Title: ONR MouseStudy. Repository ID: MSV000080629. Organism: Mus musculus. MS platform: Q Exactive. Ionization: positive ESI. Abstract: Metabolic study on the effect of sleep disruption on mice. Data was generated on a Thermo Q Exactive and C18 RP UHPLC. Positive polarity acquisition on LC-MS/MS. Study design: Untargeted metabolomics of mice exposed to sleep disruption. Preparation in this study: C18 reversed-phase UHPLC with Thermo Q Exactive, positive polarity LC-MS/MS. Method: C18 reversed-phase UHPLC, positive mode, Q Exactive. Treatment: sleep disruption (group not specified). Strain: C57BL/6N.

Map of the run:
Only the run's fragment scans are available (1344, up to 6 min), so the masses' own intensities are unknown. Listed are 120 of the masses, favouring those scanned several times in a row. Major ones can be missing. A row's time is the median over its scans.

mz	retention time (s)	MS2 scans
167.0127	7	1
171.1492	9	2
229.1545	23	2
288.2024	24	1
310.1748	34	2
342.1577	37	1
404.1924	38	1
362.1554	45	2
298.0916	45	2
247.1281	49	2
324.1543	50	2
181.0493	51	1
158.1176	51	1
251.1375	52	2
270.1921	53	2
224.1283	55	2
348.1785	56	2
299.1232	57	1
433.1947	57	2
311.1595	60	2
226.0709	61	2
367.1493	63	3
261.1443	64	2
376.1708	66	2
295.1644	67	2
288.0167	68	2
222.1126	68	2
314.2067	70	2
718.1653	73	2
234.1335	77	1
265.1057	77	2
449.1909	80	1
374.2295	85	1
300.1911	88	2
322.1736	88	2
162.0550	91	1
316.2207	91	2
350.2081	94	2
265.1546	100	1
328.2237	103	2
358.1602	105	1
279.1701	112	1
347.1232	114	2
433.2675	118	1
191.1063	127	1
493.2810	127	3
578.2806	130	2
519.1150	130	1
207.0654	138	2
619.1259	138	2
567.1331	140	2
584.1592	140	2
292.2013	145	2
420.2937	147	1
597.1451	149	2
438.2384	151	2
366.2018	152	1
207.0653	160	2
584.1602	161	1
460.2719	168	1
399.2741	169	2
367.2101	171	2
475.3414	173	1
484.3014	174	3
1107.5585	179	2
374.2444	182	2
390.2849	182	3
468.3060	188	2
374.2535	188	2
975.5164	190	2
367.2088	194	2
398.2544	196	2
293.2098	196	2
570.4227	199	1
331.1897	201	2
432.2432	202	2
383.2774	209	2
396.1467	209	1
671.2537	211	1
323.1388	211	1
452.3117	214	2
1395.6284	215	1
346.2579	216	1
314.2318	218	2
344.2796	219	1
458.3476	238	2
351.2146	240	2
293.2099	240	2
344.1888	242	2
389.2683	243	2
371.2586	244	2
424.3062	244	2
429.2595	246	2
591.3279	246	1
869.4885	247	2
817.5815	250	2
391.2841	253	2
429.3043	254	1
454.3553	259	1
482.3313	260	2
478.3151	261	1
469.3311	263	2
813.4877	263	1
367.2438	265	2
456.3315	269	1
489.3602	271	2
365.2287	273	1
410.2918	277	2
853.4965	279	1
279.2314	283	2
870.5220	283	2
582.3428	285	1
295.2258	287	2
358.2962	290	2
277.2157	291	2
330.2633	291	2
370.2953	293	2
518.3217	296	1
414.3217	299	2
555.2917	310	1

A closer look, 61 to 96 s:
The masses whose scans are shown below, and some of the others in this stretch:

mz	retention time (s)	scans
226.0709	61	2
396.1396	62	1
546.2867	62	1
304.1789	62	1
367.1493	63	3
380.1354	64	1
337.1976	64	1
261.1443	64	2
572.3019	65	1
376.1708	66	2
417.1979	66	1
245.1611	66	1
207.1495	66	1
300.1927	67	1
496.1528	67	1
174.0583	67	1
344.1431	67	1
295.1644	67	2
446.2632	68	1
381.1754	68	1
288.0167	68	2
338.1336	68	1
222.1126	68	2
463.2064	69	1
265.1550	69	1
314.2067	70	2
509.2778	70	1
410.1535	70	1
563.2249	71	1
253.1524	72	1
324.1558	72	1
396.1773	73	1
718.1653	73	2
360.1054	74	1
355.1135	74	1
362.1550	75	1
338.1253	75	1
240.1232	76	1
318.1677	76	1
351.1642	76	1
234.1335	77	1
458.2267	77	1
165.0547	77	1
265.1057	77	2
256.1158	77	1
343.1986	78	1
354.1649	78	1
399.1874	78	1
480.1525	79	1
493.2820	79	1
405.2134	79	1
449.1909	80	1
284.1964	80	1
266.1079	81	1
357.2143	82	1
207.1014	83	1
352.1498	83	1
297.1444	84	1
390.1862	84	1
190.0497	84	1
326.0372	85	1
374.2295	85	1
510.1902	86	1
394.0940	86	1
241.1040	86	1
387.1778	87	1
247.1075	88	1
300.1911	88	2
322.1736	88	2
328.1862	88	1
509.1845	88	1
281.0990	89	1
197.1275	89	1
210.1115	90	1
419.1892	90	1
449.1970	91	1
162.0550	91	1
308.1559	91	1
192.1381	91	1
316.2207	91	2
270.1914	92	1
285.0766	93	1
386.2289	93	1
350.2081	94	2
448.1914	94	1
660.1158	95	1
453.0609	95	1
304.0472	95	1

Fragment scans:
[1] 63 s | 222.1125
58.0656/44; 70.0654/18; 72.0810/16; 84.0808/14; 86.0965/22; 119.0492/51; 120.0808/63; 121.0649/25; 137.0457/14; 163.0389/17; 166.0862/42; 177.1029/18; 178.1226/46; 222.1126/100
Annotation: The ion is C12H16NO3+.
Peak formulas, by exact mass:
222.1126 precursor
178.1226 C11H16NO+ (loss of CO2)
166.0862 C9H12NO2+ (loss of C3H4O)
163.0389 C9H7O3+ (loss of C3H9N)
121.0649 C8H9O+
120.0808 C8H10N+
119.0492 C8H7O+
86.0965 C5H12N+
84.0808 C5H10N+
72.0810 C4H10N+
70.0654 C4H8N+
58.0656 C3H8N+

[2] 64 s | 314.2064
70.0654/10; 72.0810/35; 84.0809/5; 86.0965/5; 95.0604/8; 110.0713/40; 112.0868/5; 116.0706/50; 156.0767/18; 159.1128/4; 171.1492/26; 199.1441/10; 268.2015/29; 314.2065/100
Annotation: Ion C15H28N3O4+, likely [M+H]+ of C15H27N3O4; structure open.
Candidates for C15H27N3O4 [M+H]+, with the chance of each:
Val-Val-Pro, CC(C)C(N)C(=O)NC(C(=O)N1CCCC1C(=O)O)C(C)C 16%
something else 84%
Peak formulas, by exact mass:
314.2065 precursor
268.2015 C14H26N3O2+ (loss of CH2O2)
199.1441 C10H19N2O2+
171.1492 C9H19N2O+
159.1128 C7H15N2O2+
156.0767 C6H10N3O2+
116.0706 C5H10NO2+
112.0868 C5H10N3+
110.0713 C5H8N3+
95.0604 C5H7N2+
86.0965 C5H12N+
84.0809 C5H10N+
72.0810 C4H10N+
70.0654 C4H8N+

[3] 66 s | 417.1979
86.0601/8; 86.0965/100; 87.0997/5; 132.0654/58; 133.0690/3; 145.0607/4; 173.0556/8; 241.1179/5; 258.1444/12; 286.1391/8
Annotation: Ion C17H29N4O8+, likely [M+H]+ of C17H28N4O8; structure open.
Candidates for C17H28N4O8 [M+H]+, with the chance of each:
CCC(C)C(NC(=O)C(CC(=O)O)NC(=O)CN)C(=O)N1CC(O)CC1C(=O)O (in silico) 7%
CC(C)CC(NC(=O)CNC(=O)C(N)CC(=O)O)C(=O)N1CC(O)CC1C(=O)O (in silico) 7%
CCC(C)C(NC(=O)CNC(=O)C(N)CC(=O)O)C(=O)N1CC(O)CC1C(=O)O (in silico) 4%
something else 82%
Peak formulas, by exact mass:
286.1391 C12H20N3O5+
258.1444 C11H20N3O4+
241.1179 C11H17N2O4+
173.0556 C6H9N2O4+
145.0607 C5H9N2O3+
132.0654 C5H10NO3+
86.0965 C5H12N+
86.0601 C4H8NO+

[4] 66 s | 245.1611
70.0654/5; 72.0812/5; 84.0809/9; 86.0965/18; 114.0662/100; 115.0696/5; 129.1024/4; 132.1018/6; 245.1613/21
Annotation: Ion C10H21N4O3+, likely [M+H]+ of C10H20N4O3; structure open. Likely class: Carboxylic acids and derivatives.
Candidates for C10H20N4O3 [M+H]+, with the chance of each:
CCC(C)C(NC(=O)CN(C)C(=N)N)C(=O)O 11%
CC(C)CC(NC(=O)CN(C)C(=N)N)C(=O)O 10%
something else 79%
Peak formulas, by exact mass:
245.1613 precursor
132.1018 C6H14NO2+
114.0662 C4H8N3O+
86.0965 C5H12N+
84.0809 C5H10N+
72.0812 C4H10N+
70.0654 C4H8N+

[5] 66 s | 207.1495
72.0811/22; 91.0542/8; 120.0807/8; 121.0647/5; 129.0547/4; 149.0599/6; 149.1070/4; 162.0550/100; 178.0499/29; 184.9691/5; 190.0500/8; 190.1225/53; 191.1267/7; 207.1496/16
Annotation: Ion C12H19N2O+, likely [M+H]+ of C12H18N2O; structure open. Some main peaks are unassigned, so the spectrum may be mixed.

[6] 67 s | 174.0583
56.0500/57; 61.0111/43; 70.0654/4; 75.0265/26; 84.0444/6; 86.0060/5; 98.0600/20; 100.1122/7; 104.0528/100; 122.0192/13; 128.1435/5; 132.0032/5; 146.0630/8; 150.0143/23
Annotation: The ion is C7H12NO2S+.
Peak formulas, by exact mass:
146.0630 C6H12NOS+ (loss of CO)
122.0192 C7H6S+•
104.0528 C4H10NS+ (loss of C3H2O2)
98.0600 C5H8NO+ (loss of C2H4OS)
86.0060 C3H4NS+ (loss of C4H8O2)
84.0444 C4H6NO+ (loss of C3H6OS)
75.0265 C3H7S+ (loss of C4H5NO2)
70.0654 C4H8N+
61.0111 C2H5S+
56.0500 C3H6N+

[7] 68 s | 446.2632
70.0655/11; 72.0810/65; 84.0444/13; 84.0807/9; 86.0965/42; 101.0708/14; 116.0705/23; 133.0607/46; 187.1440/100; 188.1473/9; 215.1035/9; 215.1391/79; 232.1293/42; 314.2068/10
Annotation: Tentative composition C19H36N5O7+. A better scan would help confirm this.
Peak formulas, by exact mass:
314.2068 C15H28N3O4+
232.1293 C9H18N3O4+
215.1391 C10H19N2O3+
215.1035 C9H15N2O4+
187.1440 C9H19N2O2+
133.0607 C4H9N2O3+
116.0705 C5H10NO2+
101.0708 C4H9N2O+
86.0965 C5H12N+
84.0807 C5H10N+
84.0444 C4H6NO+
72.0810 C4H10N+
70.0655 C4H8N+

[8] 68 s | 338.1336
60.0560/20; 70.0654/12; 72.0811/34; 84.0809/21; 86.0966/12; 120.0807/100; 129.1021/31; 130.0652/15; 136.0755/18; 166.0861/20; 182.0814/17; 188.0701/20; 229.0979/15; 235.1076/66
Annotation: Tentative composition C15H20N3O6+.
Candidates for C15H19N3O6 [M+H]+, with the chance of each:
Asp-Phe-Gly, NC(CC(=O)O)C(=O)NC(Cc1ccccc1)C(=O)NCC(=O)O 8%
NC(CC(=O)NC(Cc1ccccc1)C(=O)O)C(=O)NCC(=O)O (in silico) 5%
Asp-Gly-Phe, NC(CC(=O)O)C(=O)NCC(=O)NC(Cc1ccccc1)C(=O)O 5%
something else 82%
Peak formulas, by exact mass:
235.1076 C12H15N2O3+
229.0979 C13H13N2O2+
188.0701 C11H10NO2+
182.0814 C9H12NO3+
166.0861 C9H12NO2+
136.0755 C8H10NO+
130.0652 C9H8N+
129.1021 C6H13N2O+
120.0807 C8H10N+
86.0966 C5H12N+
84.0809 C5H10N+
72.0811 C4H10N+
70.0654 C4H8N+

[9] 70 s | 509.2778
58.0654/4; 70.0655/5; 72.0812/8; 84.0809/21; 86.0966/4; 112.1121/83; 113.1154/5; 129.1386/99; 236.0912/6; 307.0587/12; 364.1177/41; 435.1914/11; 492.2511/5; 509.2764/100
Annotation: Ion C28H37N4O5+, likely [M+H]+ of C28H36N4O5; structure open.
Peak formulas, by exact mass:
509.2764 precursor
492.2511 C28H34N3O5+ (loss of NH3)
435.1914 C25H27N2O5+ (loss of C3H10N2)
364.1177 C21H18NO5+
236.0912 C12H14NO4+
129.1386 C7H17N2+
112.1121 C7H14N+
86.0966 C5H12N+
84.0809 C5H10N+
72.0812 C4H10N+
70.0655 C4H8N+
58.0654 C3H8N+

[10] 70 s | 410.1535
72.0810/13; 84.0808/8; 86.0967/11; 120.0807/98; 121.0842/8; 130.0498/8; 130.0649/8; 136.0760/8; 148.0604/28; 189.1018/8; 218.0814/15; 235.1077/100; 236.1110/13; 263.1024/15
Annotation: [M+H]+ of C18H23N3O8; a weak lead is Asp-Phe-Glu, NC(CC(=O)O)C(=O)NC(Cc1ccccc1)C(=O)NC(CCC(=O)O)C(=O)O or something close to it.
Peak formulas, by exact mass:
263.1024 C13H15N2O4+
235.1077 C12H15N2O3+
218.0814 C12H12NO3+
189.1018 C11H13N2O+
148.0604 C5H10NO4+
136.0760 C8H10NO+
130.0649 C9H8N+
130.0498 C5H8NO3+
120.0807 C8H10N+
86.0967 C5H12N+
84.0808 C5H10N+
72.0810 C4H10N+

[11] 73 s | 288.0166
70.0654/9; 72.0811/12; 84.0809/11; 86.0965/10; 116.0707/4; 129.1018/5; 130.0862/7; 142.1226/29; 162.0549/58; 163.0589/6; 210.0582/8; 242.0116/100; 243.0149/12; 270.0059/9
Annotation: Ion C10H10NO7S+, likely [M+H]+ of C10H9NO7S; structure open.
Candidates for C10H9NO7S [M+H]+, with the chance of each:
O=C(O)CC1C(=O)Nc2ccc(OS(=O)(=O)O)cc21 (in silico) 11%
something else 89%
Peak formulas, by exact mass:
270.0059 C10H8NO6S+ (loss of H2O)
242.0116 C9H8NO5S+ (loss of CH2O2)
162.0549 C9H8NO2+

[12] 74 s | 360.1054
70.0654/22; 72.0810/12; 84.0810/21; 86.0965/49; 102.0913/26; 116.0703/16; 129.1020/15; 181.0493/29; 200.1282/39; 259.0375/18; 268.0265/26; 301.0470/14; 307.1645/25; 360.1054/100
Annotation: Ion C16H19NNaO7+, likely [M+Na]+ of C16H19NO7; structure open. This ion alone may not settle the call.
Peak formulas, by exact mass:
360.1054 precursor
181.0493 C9H9O4+
116.0703 C5H10NO2+
102.0913 C5H12NO+
86.0965 C5H12N+
84.0810 C5H10N+
72.0810 C4H10N+
70.0654 C4H8N+

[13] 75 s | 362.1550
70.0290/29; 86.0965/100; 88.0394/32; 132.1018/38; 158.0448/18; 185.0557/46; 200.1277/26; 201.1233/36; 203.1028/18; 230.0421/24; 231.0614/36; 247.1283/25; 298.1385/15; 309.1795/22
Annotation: Ion C14H24N3O8+, likely [M+H]+ of C14H23N3O8; structure open.
Candidates for C14H23N3O8 [M+H]+, with the chance of each:
Asp-Asp-Ile, CCC(C)C(NC(=O)C(CC(=O)O)NC(=O)C(N)CC(=O)O)C(=O)O 12%
Asp-Asp-Leu, CC(C)CC(NC(=O)C(CC(=O)O)NC(=O)C(N)CC(=O)O)C(=O)O 11%
something else 77%
Peak formulas, by exact mass:
298.1385 C13H20N3O5+ (loss of CH2O2 + H2O)
247.1283 C10H19N2O5+
231.0614 C8H11N2O6+
230.0421 C9H10O7+•
203.1028 C8H15N2O4+
201.1233 C9H17N2O3+
200.1277 C10H18NO3+
185.0557 C7H9N2O4+
158.0448 C6H8NO4+
132.1018 C6H14NO2+
88.0394 C3H6NO2+
86.0965 C5H12N+
70.0290 C3H4NO+

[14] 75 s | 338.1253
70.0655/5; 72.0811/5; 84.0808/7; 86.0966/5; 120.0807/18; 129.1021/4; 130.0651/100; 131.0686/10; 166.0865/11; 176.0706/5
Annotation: Ion C16H20NO7+, likely [M+H]+ of C16H19NO7; structure open.
Candidates for C16H19NO7 [M+H]+, with the chance of each:
1-DL-(Indole-3-acetyl)-myo-inositol, O=C(Cc1c[nH]c2ccccc12)OC1C(O)C(O)C(O)C(O)C1O 22%
Iaa-glucose, O=C(Cc1c[nH]c2ccccc12)OC1OC(CO)C(O)C(O)C1O 11%
something else 67%
Peak formulas, by exact mass:
176.0706 C10H10NO2+
166.0865 C9H12NO2+
130.0651 C9H8N+
120.0807 C8H10N+
86.0966 C5H12N+
84.0808 C5H10N+
72.0811 C4H10N+
70.0655 C4H8N+

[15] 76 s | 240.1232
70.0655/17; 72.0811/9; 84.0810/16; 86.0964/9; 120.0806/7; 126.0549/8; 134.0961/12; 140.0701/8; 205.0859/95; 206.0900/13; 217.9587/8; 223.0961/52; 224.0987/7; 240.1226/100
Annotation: The ion is C12H18NO4+.
Peak formulas, by exact mass:
240.1226 precursor
223.0961 C12H15O4+ (loss of NH3)
205.0859 C12H13O3+ (loss of H2O + NH3)

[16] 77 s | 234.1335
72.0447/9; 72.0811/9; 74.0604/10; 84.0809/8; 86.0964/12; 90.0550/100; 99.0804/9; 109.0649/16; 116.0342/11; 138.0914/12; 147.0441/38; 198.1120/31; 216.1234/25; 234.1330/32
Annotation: Ion C10H20NO5+, likely [M+H]+ of C10H19NO5; structure open.
Candidates for C10H19NO5 [M+H]+, with the chance of each:
CC(O)C(C)(C)C(O)C(=O)NCCC(=O)O 20%
CCC(C)(CO)C(O)C(=O)NCCC(=O)O (in silico) 10%
CC(C)(CCO)C(O)C(=O)NCCC(=O)O 3%
something else 67%
Peak formulas, by exact mass:
234.1330 precursor
216.1234 C10H18NO4+ (loss of H2O)
198.1120 C10H16NO3+ (loss of 2 H2O)
138.0914 C8H12NO+
116.0342 C4H6NO3+
109.0649 C7H9O+
99.0804 C6H11O+
90.0550 C3H8NO2+
86.0964 C5H12N+
84.0809 C5H10N+
74.0604 C3H8NO+
72.0811 C4H10N+
72.0447 C3H6NO+

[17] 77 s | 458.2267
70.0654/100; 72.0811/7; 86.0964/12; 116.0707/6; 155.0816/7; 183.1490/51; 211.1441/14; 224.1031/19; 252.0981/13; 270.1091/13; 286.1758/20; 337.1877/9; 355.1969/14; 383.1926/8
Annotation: Ion C19H32N5O8+, likely [M+H]+ of C19H31N5O8; structure open.
Peak formulas, by exact mass:
383.1926 C17H27N4O6+ (loss of C2H5NO2)
355.1969 C16H27N4O5+
337.1877 C16H25N4O4+
286.1758 C13H24N3O4+
270.1091 C11H16N3O5+
252.0981 C11H14N3O4+
224.1031 C10H14N3O3+
211.1441 C11H19N2O2+
183.1490 C10H19N2O+
155.0816 C7H11N2O2+
116.0707 C5H10NO2+
86.0964 C5H12N+
72.0811 C4H10N+
70.0654 C4H8N+

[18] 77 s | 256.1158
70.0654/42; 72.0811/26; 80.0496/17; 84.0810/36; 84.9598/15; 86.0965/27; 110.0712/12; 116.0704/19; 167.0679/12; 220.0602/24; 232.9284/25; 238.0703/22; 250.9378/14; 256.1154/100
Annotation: Elutes with scan 16, and together they fit one molecule, C10H19NO5, as [M+H]+ there and [M+Na]+ here. The ion is then C10H19NNaO5+.
Peak formulas, by exact mass:
256.1154 precursor
167.0679 C7H12NaO3+ (loss of C3H7NO2)
116.0704 C5H10NO2+
86.0965 C5H12N+
84.0810 C5H10N+
80.0496 C5H6N+
72.0811 C4H10N+
70.0654 C4H8N+

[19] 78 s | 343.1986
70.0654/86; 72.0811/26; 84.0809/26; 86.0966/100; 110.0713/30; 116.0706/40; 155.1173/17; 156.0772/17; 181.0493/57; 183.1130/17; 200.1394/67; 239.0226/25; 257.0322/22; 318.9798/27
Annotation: Ion C15H27N4O5+, likely [M+H]+ of C15H26N4O5; structure open. Likely class: Carboxylic acids and derivatives.
Candidates for C15H26N4O5 [M+H]+, with the chance of each:
Asn-Ile-Pro, CCC(C)C(NC(=O)C(N)CC(N)=O)C(=O)N1CCCC1C(=O)O 11%
Asn-Leu-Pro, CC(C)CC(NC(=O)C(N)CC(N)=O)C(=O)N1CCCC1C(=O)O 6%
something else 83%
Peak formulas, by exact mass:
200.1394 C9H18N3O2+
183.1130 C9H15N2O2+
181.0493 C9H9O4+
156.0772 C6H10N3O2+
155.1173 C8H15N2O+
116.0706 C5H10NO2+
110.0713 C5H8N3+
86.0966 C5H12N+
84.0809 C5H10N+
72.0811 C4H10N+
70.0654 C4H8N+

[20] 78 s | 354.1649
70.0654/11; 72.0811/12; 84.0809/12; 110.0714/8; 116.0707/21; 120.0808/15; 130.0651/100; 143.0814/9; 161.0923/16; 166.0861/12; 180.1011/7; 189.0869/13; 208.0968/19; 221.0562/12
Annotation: Low-mass fragments fit 161.0923 C6H13N2O3+, 143.0814 C6H11N2O2+, 130.0651 C9H8N+, 120.0808 C8H10N+, 116.0707 C5H10NO2+, 84.0809 C5H10N+, 72.0811 C4H10N+, 70.0654 C4H8N+. Possible markers: 130.0651 (indole methylene), 120.0808 (phenylalanine immonium). Candidate ion formulas, none certain: C16H24N3O6+, score 0.18. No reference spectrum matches.

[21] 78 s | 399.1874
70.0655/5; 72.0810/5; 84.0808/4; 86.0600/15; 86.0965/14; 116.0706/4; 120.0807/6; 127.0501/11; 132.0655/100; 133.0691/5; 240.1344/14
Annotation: Tentative composition C17H27N4O7+.
Peak formulas, by exact mass:
240.1344 C11H18N3O3+
132.0655 C5H10NO3+
127.0501 C5H7N2O2+
120.0807 C8H10N+
116.0706 C5H10NO2+
86.0965 C5H12N+
86.0600 C4H8NO+
84.0808 C5H10N+
72.0810 C4H10N+
70.0655 C4H8N+

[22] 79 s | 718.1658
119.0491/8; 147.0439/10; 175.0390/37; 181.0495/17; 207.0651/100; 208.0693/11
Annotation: No confident formula. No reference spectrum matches.

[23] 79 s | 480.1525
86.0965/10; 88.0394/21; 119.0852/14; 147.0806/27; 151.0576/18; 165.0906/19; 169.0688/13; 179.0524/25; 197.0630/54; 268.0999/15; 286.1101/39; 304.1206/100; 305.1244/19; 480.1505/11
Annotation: Precursor loses C6H8O6 to 304.1206. Low-mass fragments fit 119.0852 C9H11+, 88.0394 C3H6NO2+, 86.0965 C5H12N+. Candidate ion formulas, none certain: C19H30NO11S+, score 0.26. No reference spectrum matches.

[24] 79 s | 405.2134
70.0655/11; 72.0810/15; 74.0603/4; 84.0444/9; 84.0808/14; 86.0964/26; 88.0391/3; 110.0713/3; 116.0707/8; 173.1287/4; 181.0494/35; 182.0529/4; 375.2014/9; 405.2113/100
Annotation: Low-mass fragments fit 116.0707 C5H10NO2+, 110.0713 C5H8N3+, 88.0391 C3H6NO2+, 86.0964 C5H12N+, 84.0808 C5H10N+, 84.0444 C4H6NO+, 74.0603 C3H8NO+, 72.0810 C4H10N+, 70.0655 C4H8N+. Possible markers: 86.0964 (leucine or isoleucine immonium), 84.0808 (lysine or pipecolate immonium), 84.0444 (glutamate or glutamine fragment). Candidate ion formulas, none certain: C20H29N4O5+, score 0.19. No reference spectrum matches.

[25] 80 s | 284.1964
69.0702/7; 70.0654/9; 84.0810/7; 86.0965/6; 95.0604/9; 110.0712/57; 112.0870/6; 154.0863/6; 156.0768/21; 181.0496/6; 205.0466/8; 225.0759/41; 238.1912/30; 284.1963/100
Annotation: Ion C14H26N3O3+, likely [M+H]+ of C14H25N3O3; structure open.
Candidates for C14H25N3O3 [M+H]+, with the chance of each:
CCCCCCCC(O)NC(Cc1cnc[nH]1)C(=O)O (in silico) 13%
something else 87%
Peak formulas, by exact mass:
284.1963 precursor
238.1912 C13H24N3O+ (loss of CH2O2)
156.0768 C6H10N3O2+
154.0863 C8H12NO2+
112.0870 C5H10N3+
110.0712 C5H8N3+
95.0604 C5H7N2+
86.0965 C5H12N+
84.0810 C5H10N+
70.0654 C4H8N+
69.0702 C5H9+

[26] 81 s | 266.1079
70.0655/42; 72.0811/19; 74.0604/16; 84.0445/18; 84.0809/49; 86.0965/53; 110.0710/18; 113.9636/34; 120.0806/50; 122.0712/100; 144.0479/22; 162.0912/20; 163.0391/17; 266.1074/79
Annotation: Low-mass fragments fit 122.0712 C6H8N3+, 110.0710 C5H8N3+, 74.0604 C3H8NO+, 72.0811 C4H10N+, 70.0655 C4H8N+. Possible markers: 110.0710 (histidine immonium), 70.0655 (proline immonium). No confident formula. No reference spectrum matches.

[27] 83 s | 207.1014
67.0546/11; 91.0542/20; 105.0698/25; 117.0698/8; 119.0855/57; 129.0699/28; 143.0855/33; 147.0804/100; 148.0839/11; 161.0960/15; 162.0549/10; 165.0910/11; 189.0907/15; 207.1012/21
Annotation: The ion is C12H15O3+.
Peak formulas, by exact mass:
207.1012 precursor
189.0907 C12H13O2+ (loss of H2O)
165.0910 C10H13O2+ (loss of C2H2O)
161.0960 C11H13O+ (loss of CH2O2)
147.0804 C10H11O+ (loss of C2H4O2)
143.0855 C11H11+ (loss of CH2O2 + H2O)
129.0699 C10H9+ (loss of C2H6O3)
119.0855 C9H11+ (loss of C3H4O3)
117.0698 C9H9+ (loss of C3H6O3)
105.0698 C8H9+
91.0542 C7H7+
67.0546 C5H7+

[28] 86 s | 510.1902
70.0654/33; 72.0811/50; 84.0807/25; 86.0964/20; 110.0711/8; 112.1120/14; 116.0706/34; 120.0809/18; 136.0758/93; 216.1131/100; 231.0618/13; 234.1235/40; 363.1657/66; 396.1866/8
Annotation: Tentative composition C22H29N4O10+. What was isolated is the M+1 isotope of that ion.

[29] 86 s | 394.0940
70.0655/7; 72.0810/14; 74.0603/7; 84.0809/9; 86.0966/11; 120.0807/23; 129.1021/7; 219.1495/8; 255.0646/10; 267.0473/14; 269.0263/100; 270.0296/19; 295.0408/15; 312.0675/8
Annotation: Low-mass fragments fit 120.0807 C8H10N+, 86.0966 C5H12N+, 84.0809 C5H10N+, 74.0603 C3H8NO+, 72.0810 C4H10N+, 70.0655 C4H8N+. Possible markers: 120.0807 (phenylalanine immonium). No confident formula. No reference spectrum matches.

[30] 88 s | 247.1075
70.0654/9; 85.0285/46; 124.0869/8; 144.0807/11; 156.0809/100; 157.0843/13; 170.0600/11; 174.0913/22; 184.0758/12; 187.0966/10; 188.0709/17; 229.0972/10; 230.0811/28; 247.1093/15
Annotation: The ion is C13H15N2O3+.
Peak formulas, by exact mass:
247.1093 precursor
230.0811 C13H12NO3+ (loss of NH3)
229.0972 C13H13N2O2+ (loss of H2O)
188.0709 C11H10NO2+ (loss of C2H5NO)
184.0758 C12H10NO+ (loss of CH5NO2)
174.0913 C11H12NO+ (loss of C2H3NO2)
170.0600 C11H8NO+ (loss of C2H7NO2)
156.0809 C11H10N+ (loss of C2H5NO3)
144.0807 C10H10N+
85.0285 C4H5O2+
70.0654 C4H8N+

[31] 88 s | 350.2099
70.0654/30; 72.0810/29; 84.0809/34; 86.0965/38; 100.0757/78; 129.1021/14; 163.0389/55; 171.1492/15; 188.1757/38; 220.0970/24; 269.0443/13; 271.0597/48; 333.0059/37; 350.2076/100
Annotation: Low-mass fragments fit 100.0757 C5H10NO+, 86.0965 C5H12N+, 84.0809 C5H10N+, 72.0810 C4H10N+, 70.0654 C4H8N+. Possible markers: 86.0965 (leucine or isoleucine immonium), 84.0809 (lysine or pipecolate immonium), 70.0654 (proline immonium). No confident formula. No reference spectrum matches.

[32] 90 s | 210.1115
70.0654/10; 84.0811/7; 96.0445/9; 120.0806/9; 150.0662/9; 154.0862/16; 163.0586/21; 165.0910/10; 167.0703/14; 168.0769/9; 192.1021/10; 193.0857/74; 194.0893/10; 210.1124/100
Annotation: The ion is C11H16NO3+.
Peak formulas, by exact mass:
210.1124 precursor
193.0857 C11H13O3+ (loss of NH3)
192.1021 C11H14NO2+ (loss of H2O)
167.0703 C9H11O3+ (loss of C2H5N)
165.0910 C10H13O2+ (loss of CH3NO)
154.0862 C8H12NO2+ (loss of C3H4O)
120.0806 C8H10N+ (loss of C3H6O3)
96.0445 C5H6NO+
84.0811 C5H10N+
70.0654 C4H8N+

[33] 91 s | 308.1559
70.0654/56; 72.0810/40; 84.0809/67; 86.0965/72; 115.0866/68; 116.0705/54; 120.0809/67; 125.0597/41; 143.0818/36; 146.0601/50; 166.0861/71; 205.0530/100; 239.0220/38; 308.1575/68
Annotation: Tentative composition C13H23N3NaO4+. This ion alone may not settle the call.
Peak formulas, by exact mass:
308.1575 precursor
166.0861 C9H12NO2+
146.0601 C9H8NO+
143.0818 C6H11N2O2+
125.0597 C7H9O2+
120.0809 C8H10N+
116.0705 C5H10NO2+
115.0866 C5H11N2O+
86.0965 C5H12N+
84.0809 C5H10N+
72.0810 C4H10N+
70.0654 C4H8N+

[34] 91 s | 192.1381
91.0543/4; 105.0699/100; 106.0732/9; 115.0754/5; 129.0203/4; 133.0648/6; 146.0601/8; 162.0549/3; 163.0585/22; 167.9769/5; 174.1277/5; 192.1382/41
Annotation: Tentative composition C12H18NO+. The call may need more than this one scan.
Peak formulas, by exact mass:
192.1382 precursor
174.1277 C12H16N+ (loss of H2O)
133.0648 C9H9O+ (loss of C3H9N)
105.0699 C8H9+ (loss of C4H9NO)
91.0543 C7H7+

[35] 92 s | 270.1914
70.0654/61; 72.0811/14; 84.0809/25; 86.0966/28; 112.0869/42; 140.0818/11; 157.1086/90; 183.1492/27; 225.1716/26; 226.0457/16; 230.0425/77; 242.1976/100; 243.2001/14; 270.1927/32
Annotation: Precursor loses CO to 242.1976. Low-mass fragments fit 140.0818 C6H10N3O+, 70.0654 C4H8N+. Possible markers: 70.0654 (proline immonium). No confident formula. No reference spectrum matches.

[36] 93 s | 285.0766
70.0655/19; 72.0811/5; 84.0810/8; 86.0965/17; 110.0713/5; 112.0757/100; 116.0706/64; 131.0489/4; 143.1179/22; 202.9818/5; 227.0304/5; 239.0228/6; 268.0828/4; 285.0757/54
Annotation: Low-mass fragments fit 143.1179 C7H15N2O+, 116.0706 C5H10NO2+, 112.0757 C6H10NO+, 86.0965 C5H12N+, 84.0810 C5H10N+, 70.0655 C4H8N+. Possible markers: 86.0965 (leucine or isoleucine immonium), 70.0655 (proline immonium). No confident formula. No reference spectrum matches.

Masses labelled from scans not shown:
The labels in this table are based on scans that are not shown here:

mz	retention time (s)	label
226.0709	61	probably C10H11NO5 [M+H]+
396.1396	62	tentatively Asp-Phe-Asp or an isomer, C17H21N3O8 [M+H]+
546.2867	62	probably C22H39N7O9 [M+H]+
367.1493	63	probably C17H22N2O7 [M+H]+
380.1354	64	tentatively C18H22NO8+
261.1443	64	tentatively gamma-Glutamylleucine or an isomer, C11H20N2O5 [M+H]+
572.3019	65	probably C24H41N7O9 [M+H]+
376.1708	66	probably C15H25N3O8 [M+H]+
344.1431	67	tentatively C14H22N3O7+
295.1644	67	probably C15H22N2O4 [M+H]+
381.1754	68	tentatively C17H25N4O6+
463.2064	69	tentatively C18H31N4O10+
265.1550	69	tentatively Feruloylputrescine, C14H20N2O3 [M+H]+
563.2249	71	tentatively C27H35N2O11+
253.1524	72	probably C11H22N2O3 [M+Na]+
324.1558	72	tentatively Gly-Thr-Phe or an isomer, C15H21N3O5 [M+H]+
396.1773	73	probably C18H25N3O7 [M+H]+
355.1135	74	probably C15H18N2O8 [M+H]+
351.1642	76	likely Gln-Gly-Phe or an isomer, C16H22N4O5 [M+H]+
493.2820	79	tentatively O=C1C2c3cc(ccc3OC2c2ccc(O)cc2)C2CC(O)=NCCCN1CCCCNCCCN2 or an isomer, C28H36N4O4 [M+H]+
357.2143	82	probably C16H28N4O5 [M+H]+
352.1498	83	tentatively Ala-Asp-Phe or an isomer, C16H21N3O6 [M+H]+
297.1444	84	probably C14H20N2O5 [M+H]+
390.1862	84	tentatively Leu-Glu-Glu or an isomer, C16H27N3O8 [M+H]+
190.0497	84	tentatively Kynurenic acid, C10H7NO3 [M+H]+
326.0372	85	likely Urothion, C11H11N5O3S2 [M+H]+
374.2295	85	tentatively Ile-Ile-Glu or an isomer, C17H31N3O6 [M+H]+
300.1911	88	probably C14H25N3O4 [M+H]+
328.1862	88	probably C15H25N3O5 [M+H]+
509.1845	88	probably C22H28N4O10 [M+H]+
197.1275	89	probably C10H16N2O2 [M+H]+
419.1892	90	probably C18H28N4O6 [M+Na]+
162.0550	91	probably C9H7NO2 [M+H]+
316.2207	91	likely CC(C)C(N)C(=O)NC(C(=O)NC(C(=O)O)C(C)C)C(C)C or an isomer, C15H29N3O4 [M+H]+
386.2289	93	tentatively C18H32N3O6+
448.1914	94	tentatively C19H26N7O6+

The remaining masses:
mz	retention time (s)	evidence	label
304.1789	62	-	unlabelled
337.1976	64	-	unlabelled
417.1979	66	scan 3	probably C17H28N4O8 [M+H]+
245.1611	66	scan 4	probably C10H20N4O3 [M+H]+
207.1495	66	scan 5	probably C12H18N2O [M+H]+ (the spectrum may be mixed)
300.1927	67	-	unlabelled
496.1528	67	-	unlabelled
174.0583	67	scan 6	C7H12NO2S+
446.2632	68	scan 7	tentatively C19H36N5O7+
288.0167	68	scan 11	probably C10H9NO7S [M+H]+
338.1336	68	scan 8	tentatively C15H20N3O6+
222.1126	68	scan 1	C12H16NO3+
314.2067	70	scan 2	probably C15H27N3O4 [M+H]+
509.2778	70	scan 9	probably C28H36N4O5 [M+H]+
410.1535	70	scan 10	tentatively Asp-Phe-Glu or an isomer, C18H23N3O8 [M+H]+
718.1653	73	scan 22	unlabelled
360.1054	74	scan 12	probably C16H19NO7 [M+Na]+
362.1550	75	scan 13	probably C14H23N3O8 [M+H]+
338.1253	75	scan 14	probably C16H19NO7 [M+H]+
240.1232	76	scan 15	C12H18NO4+
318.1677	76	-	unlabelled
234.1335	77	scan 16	probably C10H19NO5 [M+H]+
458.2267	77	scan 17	probably C19H31N5O8 [M+H]+
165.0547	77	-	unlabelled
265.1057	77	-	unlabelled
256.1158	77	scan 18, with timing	probably [M+Na]+ of the molecule that gives 234.1335 (C10H19NO5)
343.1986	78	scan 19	probably C15H26N4O5 [M+H]+
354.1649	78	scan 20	unlabelled
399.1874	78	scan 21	tentatively C17H27N4O7+
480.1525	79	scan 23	unlabelled
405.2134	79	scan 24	unlabelled
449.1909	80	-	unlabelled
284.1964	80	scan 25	probably C14H25N3O3 [M+H]+
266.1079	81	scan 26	unlabelled
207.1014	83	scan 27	C12H15O3+
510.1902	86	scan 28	perhaps an isotope peak of C22H29N4O10+
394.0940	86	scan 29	unlabelled
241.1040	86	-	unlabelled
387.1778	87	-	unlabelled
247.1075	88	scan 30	C13H15N2O3+
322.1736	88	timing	probably [M+Na]+ of the molecule that gives 300.1911 (C14H25N3O4)
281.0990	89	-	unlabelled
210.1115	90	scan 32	C11H16NO3+
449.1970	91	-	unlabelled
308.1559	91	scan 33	tentatively C13H23N3NaO4+
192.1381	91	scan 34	tentatively C12H18NO+
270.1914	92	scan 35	unlabelled
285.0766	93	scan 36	unlabelled
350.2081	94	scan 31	unlabelled
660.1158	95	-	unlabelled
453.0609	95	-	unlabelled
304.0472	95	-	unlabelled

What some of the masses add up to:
- At 77 s, 2 masses probably come from one molecule, C10H19NO5: 234.1335 [M+H]+ and 256.1158 [M+Na]+.
- At 88 s, 2 masses probably come from one molecule, C14H25N3O4: 300.1911 [M+H]+ and 322.1736 [M+Na]+.